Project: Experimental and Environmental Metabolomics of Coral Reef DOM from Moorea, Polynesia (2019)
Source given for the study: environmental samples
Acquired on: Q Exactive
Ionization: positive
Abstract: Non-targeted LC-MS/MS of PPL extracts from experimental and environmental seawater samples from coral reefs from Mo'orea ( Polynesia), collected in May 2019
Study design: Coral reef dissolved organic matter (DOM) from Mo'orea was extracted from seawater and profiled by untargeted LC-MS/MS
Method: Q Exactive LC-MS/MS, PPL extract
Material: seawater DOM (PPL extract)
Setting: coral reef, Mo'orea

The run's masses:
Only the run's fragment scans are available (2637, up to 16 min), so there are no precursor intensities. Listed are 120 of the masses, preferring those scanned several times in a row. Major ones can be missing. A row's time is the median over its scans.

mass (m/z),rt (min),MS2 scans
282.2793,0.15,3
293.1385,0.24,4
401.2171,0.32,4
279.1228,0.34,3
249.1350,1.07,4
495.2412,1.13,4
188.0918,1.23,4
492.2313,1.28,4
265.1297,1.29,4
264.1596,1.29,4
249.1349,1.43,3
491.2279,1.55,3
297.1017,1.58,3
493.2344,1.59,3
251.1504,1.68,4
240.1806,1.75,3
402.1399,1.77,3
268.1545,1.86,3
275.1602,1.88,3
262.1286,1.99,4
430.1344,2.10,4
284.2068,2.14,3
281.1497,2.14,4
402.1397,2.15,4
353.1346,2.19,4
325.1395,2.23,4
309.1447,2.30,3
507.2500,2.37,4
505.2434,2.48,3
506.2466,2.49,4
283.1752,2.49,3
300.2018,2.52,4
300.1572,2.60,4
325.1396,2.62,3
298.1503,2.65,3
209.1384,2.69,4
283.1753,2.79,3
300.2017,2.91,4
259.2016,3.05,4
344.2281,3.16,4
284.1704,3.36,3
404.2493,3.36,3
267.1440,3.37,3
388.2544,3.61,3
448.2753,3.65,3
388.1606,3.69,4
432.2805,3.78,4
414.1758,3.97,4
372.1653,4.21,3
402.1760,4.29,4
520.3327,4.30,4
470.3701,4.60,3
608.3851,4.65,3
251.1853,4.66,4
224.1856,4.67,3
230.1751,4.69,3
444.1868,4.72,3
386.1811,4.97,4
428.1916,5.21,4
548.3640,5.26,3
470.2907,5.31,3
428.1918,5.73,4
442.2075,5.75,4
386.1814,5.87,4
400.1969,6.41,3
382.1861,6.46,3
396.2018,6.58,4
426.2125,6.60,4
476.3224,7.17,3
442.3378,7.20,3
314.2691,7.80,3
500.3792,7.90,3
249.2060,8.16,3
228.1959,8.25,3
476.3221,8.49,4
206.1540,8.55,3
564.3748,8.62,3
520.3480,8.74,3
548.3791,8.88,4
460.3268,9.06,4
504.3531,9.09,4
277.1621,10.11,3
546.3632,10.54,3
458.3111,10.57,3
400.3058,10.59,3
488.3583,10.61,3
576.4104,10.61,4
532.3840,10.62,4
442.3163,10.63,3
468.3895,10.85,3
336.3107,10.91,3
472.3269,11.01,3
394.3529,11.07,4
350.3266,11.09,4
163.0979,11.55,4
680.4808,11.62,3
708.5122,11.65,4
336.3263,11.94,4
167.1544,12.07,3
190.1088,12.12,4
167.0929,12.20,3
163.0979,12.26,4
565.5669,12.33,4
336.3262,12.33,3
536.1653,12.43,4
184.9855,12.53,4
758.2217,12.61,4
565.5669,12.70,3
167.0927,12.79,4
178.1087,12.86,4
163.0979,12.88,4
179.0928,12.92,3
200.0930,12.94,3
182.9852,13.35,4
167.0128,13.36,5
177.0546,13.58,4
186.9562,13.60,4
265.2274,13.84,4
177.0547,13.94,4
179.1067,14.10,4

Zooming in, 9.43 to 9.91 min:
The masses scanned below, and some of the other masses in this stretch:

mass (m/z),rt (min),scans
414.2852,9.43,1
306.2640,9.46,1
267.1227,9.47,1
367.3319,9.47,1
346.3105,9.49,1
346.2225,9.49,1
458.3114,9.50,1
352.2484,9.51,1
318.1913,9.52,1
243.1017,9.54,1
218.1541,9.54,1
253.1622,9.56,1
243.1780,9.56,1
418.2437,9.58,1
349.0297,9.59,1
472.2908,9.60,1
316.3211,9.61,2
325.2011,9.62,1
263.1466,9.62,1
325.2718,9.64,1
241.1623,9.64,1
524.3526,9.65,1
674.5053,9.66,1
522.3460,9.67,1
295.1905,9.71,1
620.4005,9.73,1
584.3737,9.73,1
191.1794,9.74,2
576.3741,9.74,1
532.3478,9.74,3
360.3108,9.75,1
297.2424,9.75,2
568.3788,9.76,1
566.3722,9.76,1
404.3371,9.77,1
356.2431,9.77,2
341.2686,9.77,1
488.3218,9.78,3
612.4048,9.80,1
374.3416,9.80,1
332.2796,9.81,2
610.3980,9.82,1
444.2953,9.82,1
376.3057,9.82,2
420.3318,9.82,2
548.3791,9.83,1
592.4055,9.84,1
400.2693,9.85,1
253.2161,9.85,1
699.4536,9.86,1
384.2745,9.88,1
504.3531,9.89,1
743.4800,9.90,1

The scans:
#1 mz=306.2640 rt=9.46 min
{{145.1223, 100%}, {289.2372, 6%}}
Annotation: Tentative composition C16H36NO4+. (p = 0.78).
Assigned peaks:
  145.1223 C8H17O2+ loss of C8H19NO2
  289.2372 C16H33O4+ loss of NH3

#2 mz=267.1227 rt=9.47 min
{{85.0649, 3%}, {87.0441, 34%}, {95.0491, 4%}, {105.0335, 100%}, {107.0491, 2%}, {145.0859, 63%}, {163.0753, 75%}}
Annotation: Ion formula C14H19O5+; adduct and structure open. (p = 0.96). Class: Benzene and substituted derivatives.
Assigned peaks:
  87.0441 C4H7O2+ loss of C10H12O3
  105.0335 C7H5O+ loss of C7H14O4
  145.0859 C7H13O3+ loss of C7H6O2
  163.0753 C10H11O2+ loss of C4H8O3

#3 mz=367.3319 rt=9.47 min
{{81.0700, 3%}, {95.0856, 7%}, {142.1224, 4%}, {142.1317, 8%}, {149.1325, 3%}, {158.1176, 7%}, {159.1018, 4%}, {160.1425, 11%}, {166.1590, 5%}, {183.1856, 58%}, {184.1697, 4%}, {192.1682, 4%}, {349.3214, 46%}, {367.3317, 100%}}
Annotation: Tentative composition C22H43N2O2+. (p = 0.84).
Assigned peaks:
  81.0700 C6H9+
  95.0856 C7H11+
  142.1224 C8H16NO+
  149.1325 C11H17+
  158.1176 C8H16NO2+
  166.1590 C11H20N+
  183.1856 C11H23N2+ loss of C11H20O2
  184.1697 C11H22NO+ loss of C11H21NO
  349.3214 C22H41N2O+ loss of H2O
  367.3317 C22H43N2O2+ precursor

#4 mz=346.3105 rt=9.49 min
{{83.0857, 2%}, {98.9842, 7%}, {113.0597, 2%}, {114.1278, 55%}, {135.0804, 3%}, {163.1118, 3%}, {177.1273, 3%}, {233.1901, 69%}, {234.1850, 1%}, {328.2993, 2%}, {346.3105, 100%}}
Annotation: Ion C23H40NO+, likely [M+H]+ of C23H39NO; structure open. (p = 0.74).
Assigned peaks:
  114.1278 C7H16N+
  163.1118 C11H15O+ loss of C12H25N
  233.1901 C16H25O+ loss of C7H15N
  346.3105 C23H40NO+ precursor

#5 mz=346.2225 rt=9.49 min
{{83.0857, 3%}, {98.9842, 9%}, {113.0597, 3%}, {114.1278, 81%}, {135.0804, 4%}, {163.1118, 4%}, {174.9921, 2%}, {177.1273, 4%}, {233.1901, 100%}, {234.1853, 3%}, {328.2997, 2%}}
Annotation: Tentative composition C17H32NO6+. A better scan would help confirm this. (p = 0.78).
Assigned peaks:
  114.1278 C7H16N+
  135.0804 C9H11O+
  163.1118 C11H15O+
  233.1901 C16H25O+

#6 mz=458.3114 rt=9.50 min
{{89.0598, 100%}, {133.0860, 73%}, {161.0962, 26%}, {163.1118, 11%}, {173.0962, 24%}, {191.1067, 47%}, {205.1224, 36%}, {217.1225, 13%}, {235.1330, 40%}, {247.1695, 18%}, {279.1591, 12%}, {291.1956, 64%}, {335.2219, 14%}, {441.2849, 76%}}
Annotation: Ion C24H44NO7+, likely [M+NH4]+ of C24H40O7; structure open. (p = 0.94).
Assigned peaks:
  161.0962 C11H13O+
  163.1118 C11H15O+
  173.0962 C12H13O+
  191.1067 C12H15O2+
  205.1224 C13H17O2+
  217.1225 C14H17O2+
  235.1330 C14H19O3+
  247.1695 C16H23O2+
  441.2849 C24H41O7+ loss of NH3

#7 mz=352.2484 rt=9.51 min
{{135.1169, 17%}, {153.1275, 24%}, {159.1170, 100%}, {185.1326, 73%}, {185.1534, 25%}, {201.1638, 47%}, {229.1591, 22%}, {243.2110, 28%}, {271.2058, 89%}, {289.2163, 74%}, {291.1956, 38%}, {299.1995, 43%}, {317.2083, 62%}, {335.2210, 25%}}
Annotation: Ion C20H34NO4+, likely [M+NH4]+ of C20H30O4; structure open. (p = 0.99).
Assigned peaks:
  135.1169 C10H15+
  153.1275 C10H17O+ loss of C10H17NO3
  159.1170 C12H15+ loss of C8H19NO4
  185.1326 C14H17+
  185.1534 C11H21O2+ loss of C9H13NO2
  201.1638 C15H21+ loss of C5H13NO4
  243.2110 C18H27+ loss of C2H7NO4
  271.2058 C19H27O+
  289.2163 C19H29O2+ loss of CH5NO2
  291.1956 C18H27O3+ loss of C2H7NO
  335.2210 C20H31O4+ loss of NH3

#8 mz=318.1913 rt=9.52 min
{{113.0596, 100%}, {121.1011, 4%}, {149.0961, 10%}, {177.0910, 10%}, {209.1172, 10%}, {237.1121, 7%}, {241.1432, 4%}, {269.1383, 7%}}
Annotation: Ion C15H28NO6+, likely [M+NH4]+ of C15H24O6; structure open. (p = 0.95).
Ranked candidates for C15H24O6 [M+NH4]+:
  2-[2-(2-prop-2-enoyloxypropoxy)propoxy]propyl prop-2-enoate, C=CC(=O)OCC(C)OCC(C)OCC(C)OC(=O)C=C, p=7%
  C=C(C)C(=O)OCCOCCCOCCOC(=O)C(=C)C, p=4%
  not listed, p=89%
Assigned peaks:
  113.0596 C6H9O2+
  149.0961 C10H13O+
  209.1172 C12H17O3+
  237.1121 C13H17O4+
  269.1383 C14H21O5+

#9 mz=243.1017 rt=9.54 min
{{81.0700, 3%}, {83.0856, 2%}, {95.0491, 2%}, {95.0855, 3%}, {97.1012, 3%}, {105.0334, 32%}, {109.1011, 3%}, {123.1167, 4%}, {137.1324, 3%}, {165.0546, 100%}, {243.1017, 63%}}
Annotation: Ion formula C15H15O3+; adduct and structure open. (p = 1.00). Class: Benzene and substituted derivatives.
Assigned peaks:
  105.0334 C7H5O+ loss of C8H10O2
  165.0546 C9H9O3+ loss of C6H6
  243.1017 C15H15O3+ precursor

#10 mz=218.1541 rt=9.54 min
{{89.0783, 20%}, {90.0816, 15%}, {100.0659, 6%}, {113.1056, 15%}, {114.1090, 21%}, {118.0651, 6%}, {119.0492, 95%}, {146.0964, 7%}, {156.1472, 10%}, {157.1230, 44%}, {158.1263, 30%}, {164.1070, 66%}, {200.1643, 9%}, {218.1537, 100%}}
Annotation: Ion C14H20NO+, likely [M+H]+ of C14H19NO; structure open. (p = 0.90).
Ranked candidates for C14H19NO [M+H]+:
  N-hex-5-enyl-4-methylbenzamide, C=CCCCCNC(=O)c1ccc(C)cc1, p=37%
  N-but-3-en-2-yl-N-ethyl-4-methylbenzamide, C=CC(C)N(CC)C(=O)c1ccc(C)cc1, p=3%
  not listed, p=60%
Assigned peaks:
  118.0651 C8H8N+ loss of C6H12O
  119.0492 C8H7O+ loss of C6H13N
  146.0964 C10H12N+ loss of C4H8O
  164.1070 C10H14NO+ loss of C4H6
  218.1537 C14H20NO+ precursor

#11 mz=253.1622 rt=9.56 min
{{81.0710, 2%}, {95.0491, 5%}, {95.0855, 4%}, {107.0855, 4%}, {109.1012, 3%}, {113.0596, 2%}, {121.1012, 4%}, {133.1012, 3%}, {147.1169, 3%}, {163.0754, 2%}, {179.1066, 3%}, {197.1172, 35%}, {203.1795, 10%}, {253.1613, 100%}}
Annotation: Low-mass fragments fit 147.1169 C11H15+, 133.1012 C10H13+, 121.1012 C9H13+, 109.1012 C8H13+, 107.0855 C8H11+, 95.0855 C7H11+, 95.0491 C6H7O+.

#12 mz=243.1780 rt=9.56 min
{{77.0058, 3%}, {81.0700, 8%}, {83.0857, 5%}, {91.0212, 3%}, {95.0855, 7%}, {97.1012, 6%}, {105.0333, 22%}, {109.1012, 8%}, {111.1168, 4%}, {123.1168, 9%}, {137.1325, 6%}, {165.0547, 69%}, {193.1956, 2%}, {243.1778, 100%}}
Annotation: Tentative composition C14H27OS+. A better scan would help confirm this.

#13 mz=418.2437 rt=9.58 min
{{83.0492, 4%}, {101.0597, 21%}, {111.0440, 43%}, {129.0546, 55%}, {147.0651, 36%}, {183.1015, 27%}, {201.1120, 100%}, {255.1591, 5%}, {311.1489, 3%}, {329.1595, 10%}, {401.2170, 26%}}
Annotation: Tentative: (AA-BD)2 cylic (C20H32O8, [M+NH4]+), C1CCCOC(=O)CCCCC(=O)OCCCCOC(=O)CCCCC(=O)O1, or a close isomer.
Assigned peaks:
  83.0492 C5H7O+
  101.0597 C5H9O2+
  111.0440 C6H7O2+
  129.0546 C6H9O3+
  147.0651 C6H11O4+
  183.1015 C10H15O3+
  201.1120 C10H17O4+
  255.1591 C14H23O4+ loss of C6H13NO4
  401.2170 C20H33O8+ loss of NH3

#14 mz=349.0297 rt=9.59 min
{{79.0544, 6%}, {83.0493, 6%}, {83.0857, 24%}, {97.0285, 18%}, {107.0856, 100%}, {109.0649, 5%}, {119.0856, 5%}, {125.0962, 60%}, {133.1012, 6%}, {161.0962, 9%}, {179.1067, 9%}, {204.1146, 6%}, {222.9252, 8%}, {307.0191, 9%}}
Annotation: Low-mass fragments fit 133.1012 C10H13+, 125.0962 C8H13O+, 119.0856 C9H11+, 107.0856 C8H11+, 97.0285 C5H5O2+, 83.0857 C6H11+, 83.0493 C5H7O+, 79.0544 C6H7+. Candidate ion formulas, none certain: C14H14BrN4O2+, score 0.36.

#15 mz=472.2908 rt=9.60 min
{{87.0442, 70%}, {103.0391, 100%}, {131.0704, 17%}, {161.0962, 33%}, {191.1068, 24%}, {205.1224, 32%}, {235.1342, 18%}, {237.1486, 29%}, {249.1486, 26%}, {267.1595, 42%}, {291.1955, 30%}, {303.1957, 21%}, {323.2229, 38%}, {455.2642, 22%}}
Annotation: Tentative composition C24H42NO8+. (p = 0.81).
Assigned peaks:
  87.0442 C4H7O2+
  103.0391 C4H7O3+
  131.0704 C6H11O3+
  161.0962 C11H13O+
  191.1068 C12H15O2+
  205.1224 C13H17O2+
  237.1486 C14H21O3+
  249.1486 C15H21O3+
  267.1595 C15H23O4+
  291.1955 C18H27O3+ loss of C6H15NO5
  323.2229 C19H31O4+ loss of C5H11NO4
  455.2642 C24H39O8+ loss of NH3

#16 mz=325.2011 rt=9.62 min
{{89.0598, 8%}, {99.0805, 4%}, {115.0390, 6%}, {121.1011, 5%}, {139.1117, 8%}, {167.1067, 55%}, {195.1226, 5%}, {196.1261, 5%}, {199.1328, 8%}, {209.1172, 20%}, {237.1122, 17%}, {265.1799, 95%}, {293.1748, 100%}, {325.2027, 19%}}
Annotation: Ion C18H29O5+, likely [M+H]+ of C18H28O5; structure open. (p = 0.93).
Assigned peaks:
  99.0805 C6H11O+
  115.0390 C5H7O3+
  121.1011 C9H13+
  139.1117 C9H15O+ loss of C9H14O4
  167.1067 C10H15O2+ loss of C8H14O3
  195.1226 C8H19O5+ loss of C10H10
  199.1328 C11H19O3+ loss of C7H10O2
  209.1172 C12H17O3+ loss of C6H12O2
  237.1122 C13H17O4+ loss of C5H12O
  265.1799 C16H25O3+ loss of C2H4O2
  293.1748 C17H25O4+ loss of CH4O
  325.2027 C18H29O5+ precursor

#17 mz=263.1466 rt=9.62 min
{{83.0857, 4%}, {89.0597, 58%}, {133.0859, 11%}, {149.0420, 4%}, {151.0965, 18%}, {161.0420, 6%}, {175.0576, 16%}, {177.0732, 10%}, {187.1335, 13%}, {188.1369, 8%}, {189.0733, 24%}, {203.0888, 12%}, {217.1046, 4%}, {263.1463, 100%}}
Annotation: Tentative composition C16H23OS+. A better scan would help confirm this.

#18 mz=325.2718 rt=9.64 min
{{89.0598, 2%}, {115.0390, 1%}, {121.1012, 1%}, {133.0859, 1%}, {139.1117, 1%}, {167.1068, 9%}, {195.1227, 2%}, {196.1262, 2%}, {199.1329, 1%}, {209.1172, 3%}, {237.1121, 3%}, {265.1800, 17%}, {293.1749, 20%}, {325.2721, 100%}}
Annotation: Low-mass fragments fit 139.1117 C9H15O+, 133.0859 C6H13O3+, 115.0390 C5H7O3+, 89.0598 C4H9O2+.

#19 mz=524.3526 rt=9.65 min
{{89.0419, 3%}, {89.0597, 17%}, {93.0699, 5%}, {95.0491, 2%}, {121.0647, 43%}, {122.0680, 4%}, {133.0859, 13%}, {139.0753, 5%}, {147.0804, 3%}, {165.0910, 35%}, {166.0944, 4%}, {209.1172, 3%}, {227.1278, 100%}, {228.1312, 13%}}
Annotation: Low-mass fragments fit 133.0859 C6H13O3+, 121.0647 C8H9O+, 89.0597 C4H9O2+. Possible markers: 89.0597 (polyethylene glycol unit).

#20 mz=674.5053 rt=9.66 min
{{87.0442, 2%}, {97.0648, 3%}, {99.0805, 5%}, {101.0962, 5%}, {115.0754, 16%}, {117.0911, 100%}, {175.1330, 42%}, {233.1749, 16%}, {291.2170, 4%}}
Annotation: [M+NH4]+ of C33H68O12, probably PPG (11), CC(O)COC(C)COC(C)COC(C)COC(C)COC(C)COC(C)COC(C)COC(C)COC(C)COC(C)CO. (p = 0.71). Class: Organooxygen compounds.
Ranked candidates for C33H68O12 [M+NH4]+:
  PPG (11), CC(O)COC(C)COC(C)COC(C)COC(C)COC(C)COC(C)COC(C)COC(C)COC(C)COC(C)CO, p=71%
  not listed, p=29%
Assigned peaks:
  99.0805 C6H11O+
  101.0962 C6H13O+
  115.0754 C6H11O2+
  117.0911 C6H13O2+
  175.1330 C9H19O3+
  233.1749 C12H25O4+

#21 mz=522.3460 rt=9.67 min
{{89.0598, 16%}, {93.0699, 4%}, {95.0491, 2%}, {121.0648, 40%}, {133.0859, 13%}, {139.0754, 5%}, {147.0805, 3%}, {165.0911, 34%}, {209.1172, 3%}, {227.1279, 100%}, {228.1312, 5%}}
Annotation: Low-mass fragments fit 133.0859 C6H13O3+, 121.0648 C8H9O+, 89.0598 C4H9O2+. Possible markers: 89.0598 (polyethylene glycol unit).

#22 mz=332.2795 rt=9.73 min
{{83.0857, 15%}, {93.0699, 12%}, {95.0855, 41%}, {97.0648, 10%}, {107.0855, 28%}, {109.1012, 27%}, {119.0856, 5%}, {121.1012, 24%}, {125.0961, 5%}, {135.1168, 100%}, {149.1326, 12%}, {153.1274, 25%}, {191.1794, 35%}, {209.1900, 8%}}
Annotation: Ion C18H38NO4+, likely [M+NH4]+ of C18H34O4; structure open. (p = 0.89).
Ranked candidates for C18H34O4 [M+NH4]+:
  CC(C)CC(C)(C#CC(C)(CC(C)C)OCCO)OCCO, p=29%
  not listed, p=71%
Assigned peaks:
  83.0857 C6H11+
  93.0699 C7H9+
  95.0855 C7H11+
  97.0648 C6H9O+
  107.0855 C8H11+
  109.1012 C8H13+
  119.0856 C9H11+
  121.1012 C9H13+
  125.0961 C8H13O+
  135.1168 C10H15+
  149.1326 C11H17+
  153.1274 C10H17O+

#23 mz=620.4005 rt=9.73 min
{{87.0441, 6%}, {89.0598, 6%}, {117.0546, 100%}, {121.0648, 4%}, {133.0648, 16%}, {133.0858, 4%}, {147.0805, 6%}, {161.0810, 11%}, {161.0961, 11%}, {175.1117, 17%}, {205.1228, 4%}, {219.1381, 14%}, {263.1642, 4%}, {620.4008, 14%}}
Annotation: Candidate ion formulas, none certain: C31H58NO11+, score 0.74. If right, neutral C31H54O11, [M+NH4]+. Assuming C31H58NO11+: assigned ions: 263.1642 C16H23O3+, 219.1381 C14H19O2+, 205.1228 C13H17O2+, 175.1117 C12H15O+, 161.0961 C11H13O+, 161.0810 C7H13O4+, 147.0805 C10H11O+, 133.0858 C6H13O3+, 133.0648 C9H9O+, 117.0546 C5H9O3+, 89.0598 C4H9O2+, 87.0441 C4H7O2+.

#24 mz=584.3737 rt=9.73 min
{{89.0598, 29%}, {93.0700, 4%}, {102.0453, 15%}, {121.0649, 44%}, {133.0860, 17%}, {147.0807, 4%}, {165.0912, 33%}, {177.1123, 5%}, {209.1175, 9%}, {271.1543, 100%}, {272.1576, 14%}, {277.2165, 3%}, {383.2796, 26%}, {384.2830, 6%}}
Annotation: Low-mass fragments fit 133.0860 C6H13O3+, 121.0649 C8H9O+, 89.0598 C4H9O2+. Possible markers: 133.0860 (polyethylene glycol unit), 89.0598 (polyethylene glycol unit).

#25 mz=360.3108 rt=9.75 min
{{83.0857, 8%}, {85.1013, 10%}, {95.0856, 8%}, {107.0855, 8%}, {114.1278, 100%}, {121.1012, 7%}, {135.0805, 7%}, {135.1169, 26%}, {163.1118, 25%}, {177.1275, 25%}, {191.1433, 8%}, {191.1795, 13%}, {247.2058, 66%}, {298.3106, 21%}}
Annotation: Tentative composition C20H42NO4+. A better scan would help confirm this. (p = 0.80).
Assigned peaks:
  83.0857 C6H11+
  85.1013 C6H13+
  95.0856 C7H11+
  107.0855 C8H11+
  121.1012 C9H13+
  135.0805 C9H11O+
  135.1169 C10H15+
  163.1118 C11H15O+
  177.1275 C12H17O+
  191.1433 C13H19O+
  191.1795 C14H23+
  247.2058 C17H27O+
  298.3106 C19H40NO+ loss of CH2O3

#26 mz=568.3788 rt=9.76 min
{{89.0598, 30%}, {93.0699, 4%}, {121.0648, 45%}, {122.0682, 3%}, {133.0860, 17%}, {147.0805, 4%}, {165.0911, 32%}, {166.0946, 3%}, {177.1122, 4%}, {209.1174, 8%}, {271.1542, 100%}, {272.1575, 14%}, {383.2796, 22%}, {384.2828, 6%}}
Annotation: Low-mass fragments fit 133.0860 C6H13O3+, 121.0648 C8H9O+, 89.0598 C4H9O2+. Possible markers: 133.0860 (polyethylene glycol unit), 89.0598 (polyethylene glycol unit).

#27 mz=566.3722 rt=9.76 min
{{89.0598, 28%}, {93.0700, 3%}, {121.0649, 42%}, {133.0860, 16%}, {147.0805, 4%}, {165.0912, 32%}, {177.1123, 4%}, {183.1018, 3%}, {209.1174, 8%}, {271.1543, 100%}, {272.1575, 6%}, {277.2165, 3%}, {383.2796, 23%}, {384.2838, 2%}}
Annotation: Low-mass fragments fit 133.0860 C6H13O3+, 121.0649 C8H9O+, 89.0598 C4H9O2+. Possible markers: 133.0860 (polyethylene glycol unit), 89.0598 (polyethylene glycol unit).

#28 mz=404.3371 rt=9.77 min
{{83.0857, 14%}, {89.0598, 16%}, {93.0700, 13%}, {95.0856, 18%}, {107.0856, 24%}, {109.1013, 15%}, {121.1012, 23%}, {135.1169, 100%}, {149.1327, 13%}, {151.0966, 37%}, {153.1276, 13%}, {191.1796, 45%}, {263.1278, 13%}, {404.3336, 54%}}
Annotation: Candidate ion formulas, none certain: C22H46NO5+, score 0.82. Assuming C22H46NO5+: assigned product ions: 191.1796 C14H23+, 153.1276 C10H17O+, 151.0966 C6H15O4+, 149.1327 C11H17+, 135.1169 C10H15+, 121.1012 C9H13+, 109.1013 C8H13+, 107.0856 C8H11+, 95.0856 C7H11+, 93.0700 C7H9+, 83.0857 C6H11+.

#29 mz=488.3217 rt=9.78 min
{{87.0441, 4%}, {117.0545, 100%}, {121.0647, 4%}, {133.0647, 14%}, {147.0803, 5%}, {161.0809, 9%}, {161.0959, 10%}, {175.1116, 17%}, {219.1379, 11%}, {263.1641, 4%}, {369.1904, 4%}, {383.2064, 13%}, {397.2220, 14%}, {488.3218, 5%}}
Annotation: Ion C25H46NO8+, likely [M+NH4]+ of C25H42O8; structure open. (p = 0.98).
Assigned peaks:
  117.0545 C5H9O3+
  133.0647 C9H9O+
  147.0803 C10H11O+
  161.0809 C7H13O4+
  161.0959 C11H13O+
  175.1116 C12H15O+
  219.1379 C14H19O2+
  263.1641 C16H23O3+
  488.3218 C25H46NO8+ precursor

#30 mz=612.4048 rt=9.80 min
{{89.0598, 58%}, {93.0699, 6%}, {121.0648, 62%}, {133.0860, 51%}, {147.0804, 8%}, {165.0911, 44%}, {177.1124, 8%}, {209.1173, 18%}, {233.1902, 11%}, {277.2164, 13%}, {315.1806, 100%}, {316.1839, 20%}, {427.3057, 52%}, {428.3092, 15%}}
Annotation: Low-mass fragments fit 133.0860 C6H13O3+, 121.0648 C8H9O+, 93.0699 C7H9+, 89.0598 C4H9O2+. Possible markers: 133.0860 (polyethylene glycol unit), 89.0598 (polyethylene glycol unit). Candidate ion formulas, none certain: C33H59NO7P+, score 0.14.

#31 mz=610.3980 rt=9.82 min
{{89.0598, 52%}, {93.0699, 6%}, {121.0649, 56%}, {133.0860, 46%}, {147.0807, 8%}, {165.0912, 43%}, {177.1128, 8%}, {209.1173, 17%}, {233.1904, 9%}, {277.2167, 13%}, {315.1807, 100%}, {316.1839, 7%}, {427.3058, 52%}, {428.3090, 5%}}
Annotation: Low-mass fragments fit 165.0912 C10H13O2+, 133.0860 C6H13O3+, 121.0649 C8H9O+, 93.0699 C7H9+, 89.0598 C4H9O2+. Possible markers: 133.0860 (polyethylene glycol unit), 89.0598 (polyethylene glycol unit).

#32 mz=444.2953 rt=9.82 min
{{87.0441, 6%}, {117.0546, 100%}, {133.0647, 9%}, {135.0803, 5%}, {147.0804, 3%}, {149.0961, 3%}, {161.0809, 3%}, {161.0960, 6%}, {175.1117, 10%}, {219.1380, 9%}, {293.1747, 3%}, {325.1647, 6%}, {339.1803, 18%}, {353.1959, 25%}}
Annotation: Ion C23H42NO7+, likely [M+NH4]+ of C23H38O7; structure open. A better scan would help confirm this. (p = 0.80).
Assigned peaks:
  87.0441 C4H7O2+
  117.0546 C5H9O3+
  133.0647 C9H9O+
  135.0803 C9H11O+
  161.0960 C11H13O+
  175.1117 C12H15O+
  219.1380 C14H19O2+

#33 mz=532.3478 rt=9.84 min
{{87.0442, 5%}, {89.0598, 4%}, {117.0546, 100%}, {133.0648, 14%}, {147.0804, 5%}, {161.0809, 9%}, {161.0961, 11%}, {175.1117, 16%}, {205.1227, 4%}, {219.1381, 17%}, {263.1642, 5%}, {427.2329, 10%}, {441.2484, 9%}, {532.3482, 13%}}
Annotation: Ion C27H50NO9+, likely [M+NH4]+ of C27H46O9; structure open. (p = 0.98). Class: Benzene and substituted derivatives.
Assigned peaks:
  87.0442 C4H7O2+
  89.0598 C4H9O2+
  117.0546 C5H9O3+
  133.0648 C9H9O+
  147.0804 C10H11O+
  161.0809 C7H13O4+
  161.0961 C11H13O+
  175.1117 C12H15O+
  205.1227 C13H17O2+
  219.1381 C14H19O2+
  263.1642 C16H23O3+
  532.3482 C27H50NO9+ precursor

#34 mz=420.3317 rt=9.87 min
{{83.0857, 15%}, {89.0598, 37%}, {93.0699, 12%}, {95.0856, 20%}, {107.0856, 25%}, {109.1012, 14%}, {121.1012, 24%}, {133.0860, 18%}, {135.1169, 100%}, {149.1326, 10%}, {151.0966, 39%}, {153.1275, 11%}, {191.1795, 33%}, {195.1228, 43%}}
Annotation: Ion C22H46NO6+, likely [M+NH4]+ of C22H42O6; structure open. (p = 0.90).
Assigned peaks:
  83.0857 C6H11+
  93.0699 C7H9+
  95.0856 C7H11+
  107.0856 C8H11+
  109.1012 C8H13+
  121.1012 C9H13+
  135.1169 C10H15+
  149.1326 C11H17+
  151.0966 C6H15O4+
  153.1275 C10H17O+
  191.1795 C14H23+
  195.1228 C8H19O5+

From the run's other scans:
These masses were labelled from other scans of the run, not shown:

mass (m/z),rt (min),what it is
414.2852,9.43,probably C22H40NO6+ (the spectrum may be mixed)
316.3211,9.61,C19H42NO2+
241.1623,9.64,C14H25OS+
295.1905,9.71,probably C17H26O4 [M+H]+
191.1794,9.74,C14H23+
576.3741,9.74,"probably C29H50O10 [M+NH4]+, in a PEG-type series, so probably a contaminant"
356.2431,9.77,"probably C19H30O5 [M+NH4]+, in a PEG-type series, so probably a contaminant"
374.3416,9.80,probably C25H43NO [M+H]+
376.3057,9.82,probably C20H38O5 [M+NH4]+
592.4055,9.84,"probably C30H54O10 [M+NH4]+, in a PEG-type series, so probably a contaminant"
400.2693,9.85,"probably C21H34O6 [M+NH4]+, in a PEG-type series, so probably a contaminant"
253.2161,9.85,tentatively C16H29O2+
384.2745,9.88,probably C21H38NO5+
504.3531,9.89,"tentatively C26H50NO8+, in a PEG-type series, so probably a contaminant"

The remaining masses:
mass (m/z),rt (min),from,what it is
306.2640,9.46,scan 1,tentatively C16H36NO4+
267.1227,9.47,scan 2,C14H19O5+
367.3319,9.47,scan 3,tentatively C22H43N2O2+
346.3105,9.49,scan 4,probably C23H39NO [M+H]+
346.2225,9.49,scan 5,tentatively C17H32NO6+
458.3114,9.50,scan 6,probably C24H40O7 [M+NH4]+
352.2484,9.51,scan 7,probably C20H30O4 [M+NH4]+
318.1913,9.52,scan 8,probably C15H24O6 [M+NH4]+
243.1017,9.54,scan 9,C15H15O3+
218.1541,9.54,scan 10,probably C14H19NO [M+H]+
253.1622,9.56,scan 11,not assigned
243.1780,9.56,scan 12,tentatively C14H27OS+
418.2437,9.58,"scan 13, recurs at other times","tentatively (AA-BD)2 cylic or an isomer, C20H32O8 [M+NH4]+, usually a lab contaminant (perhaps background, or a peak's tail)"
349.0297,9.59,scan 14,not assigned
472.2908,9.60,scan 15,tentatively C24H42NO8+
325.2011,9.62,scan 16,probably C18H28O5 [M+H]+
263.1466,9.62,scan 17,tentatively C16H23OS+
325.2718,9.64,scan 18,not assigned
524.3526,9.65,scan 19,not assigned
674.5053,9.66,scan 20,"likely PPG (11), C33H68O12 [M+NH4]+, usually a lab contaminant"
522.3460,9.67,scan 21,not assigned
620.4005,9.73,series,"probably an ethoxylated polymer, in a series with steps of C2H4O"
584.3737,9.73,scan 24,not assigned
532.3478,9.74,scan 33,"probably C27H46O9 [M+NH4]+, in a PEG-type series, so probably a contaminant"
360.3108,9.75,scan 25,tentatively C20H42NO4+
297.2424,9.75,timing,probably [M+H-H2O]+ of the molecule that gives 332.2796 (C18H34O4)
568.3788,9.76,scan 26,not assigned
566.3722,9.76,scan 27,not assigned
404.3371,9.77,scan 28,not assigned
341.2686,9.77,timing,probably [M+H-H2O]+ of the molecule that gives 376.3057 (C20H38O5)
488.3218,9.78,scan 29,"probably C25H42O8 [M+NH4]+, in a PEG-type series, so probably a contaminant"
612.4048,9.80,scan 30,not assigned
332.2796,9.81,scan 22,probably C18H34O4 [M+NH4]+
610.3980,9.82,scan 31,not assigned
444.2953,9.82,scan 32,"probably C23H38O7 [M+NH4]+, in a PEG-type series, so probably a contaminant"
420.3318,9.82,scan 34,probably C22H42O6 [M+NH4]+
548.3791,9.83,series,"probably an ethoxylated polymer, in a series with steps of C2H4O"
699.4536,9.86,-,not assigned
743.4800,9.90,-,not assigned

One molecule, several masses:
- At 9.81 min, 2 masses probably come from one molecule, C18H34O4: 332.2796 [M+NH4]+ and 297.2424 [M+H-H2O]+.
- At 9.82 min, 2 masses probably come from one molecule, C20H38O5: 376.3057 [M+NH4]+ and 341.2686 [M+H-H2O]+.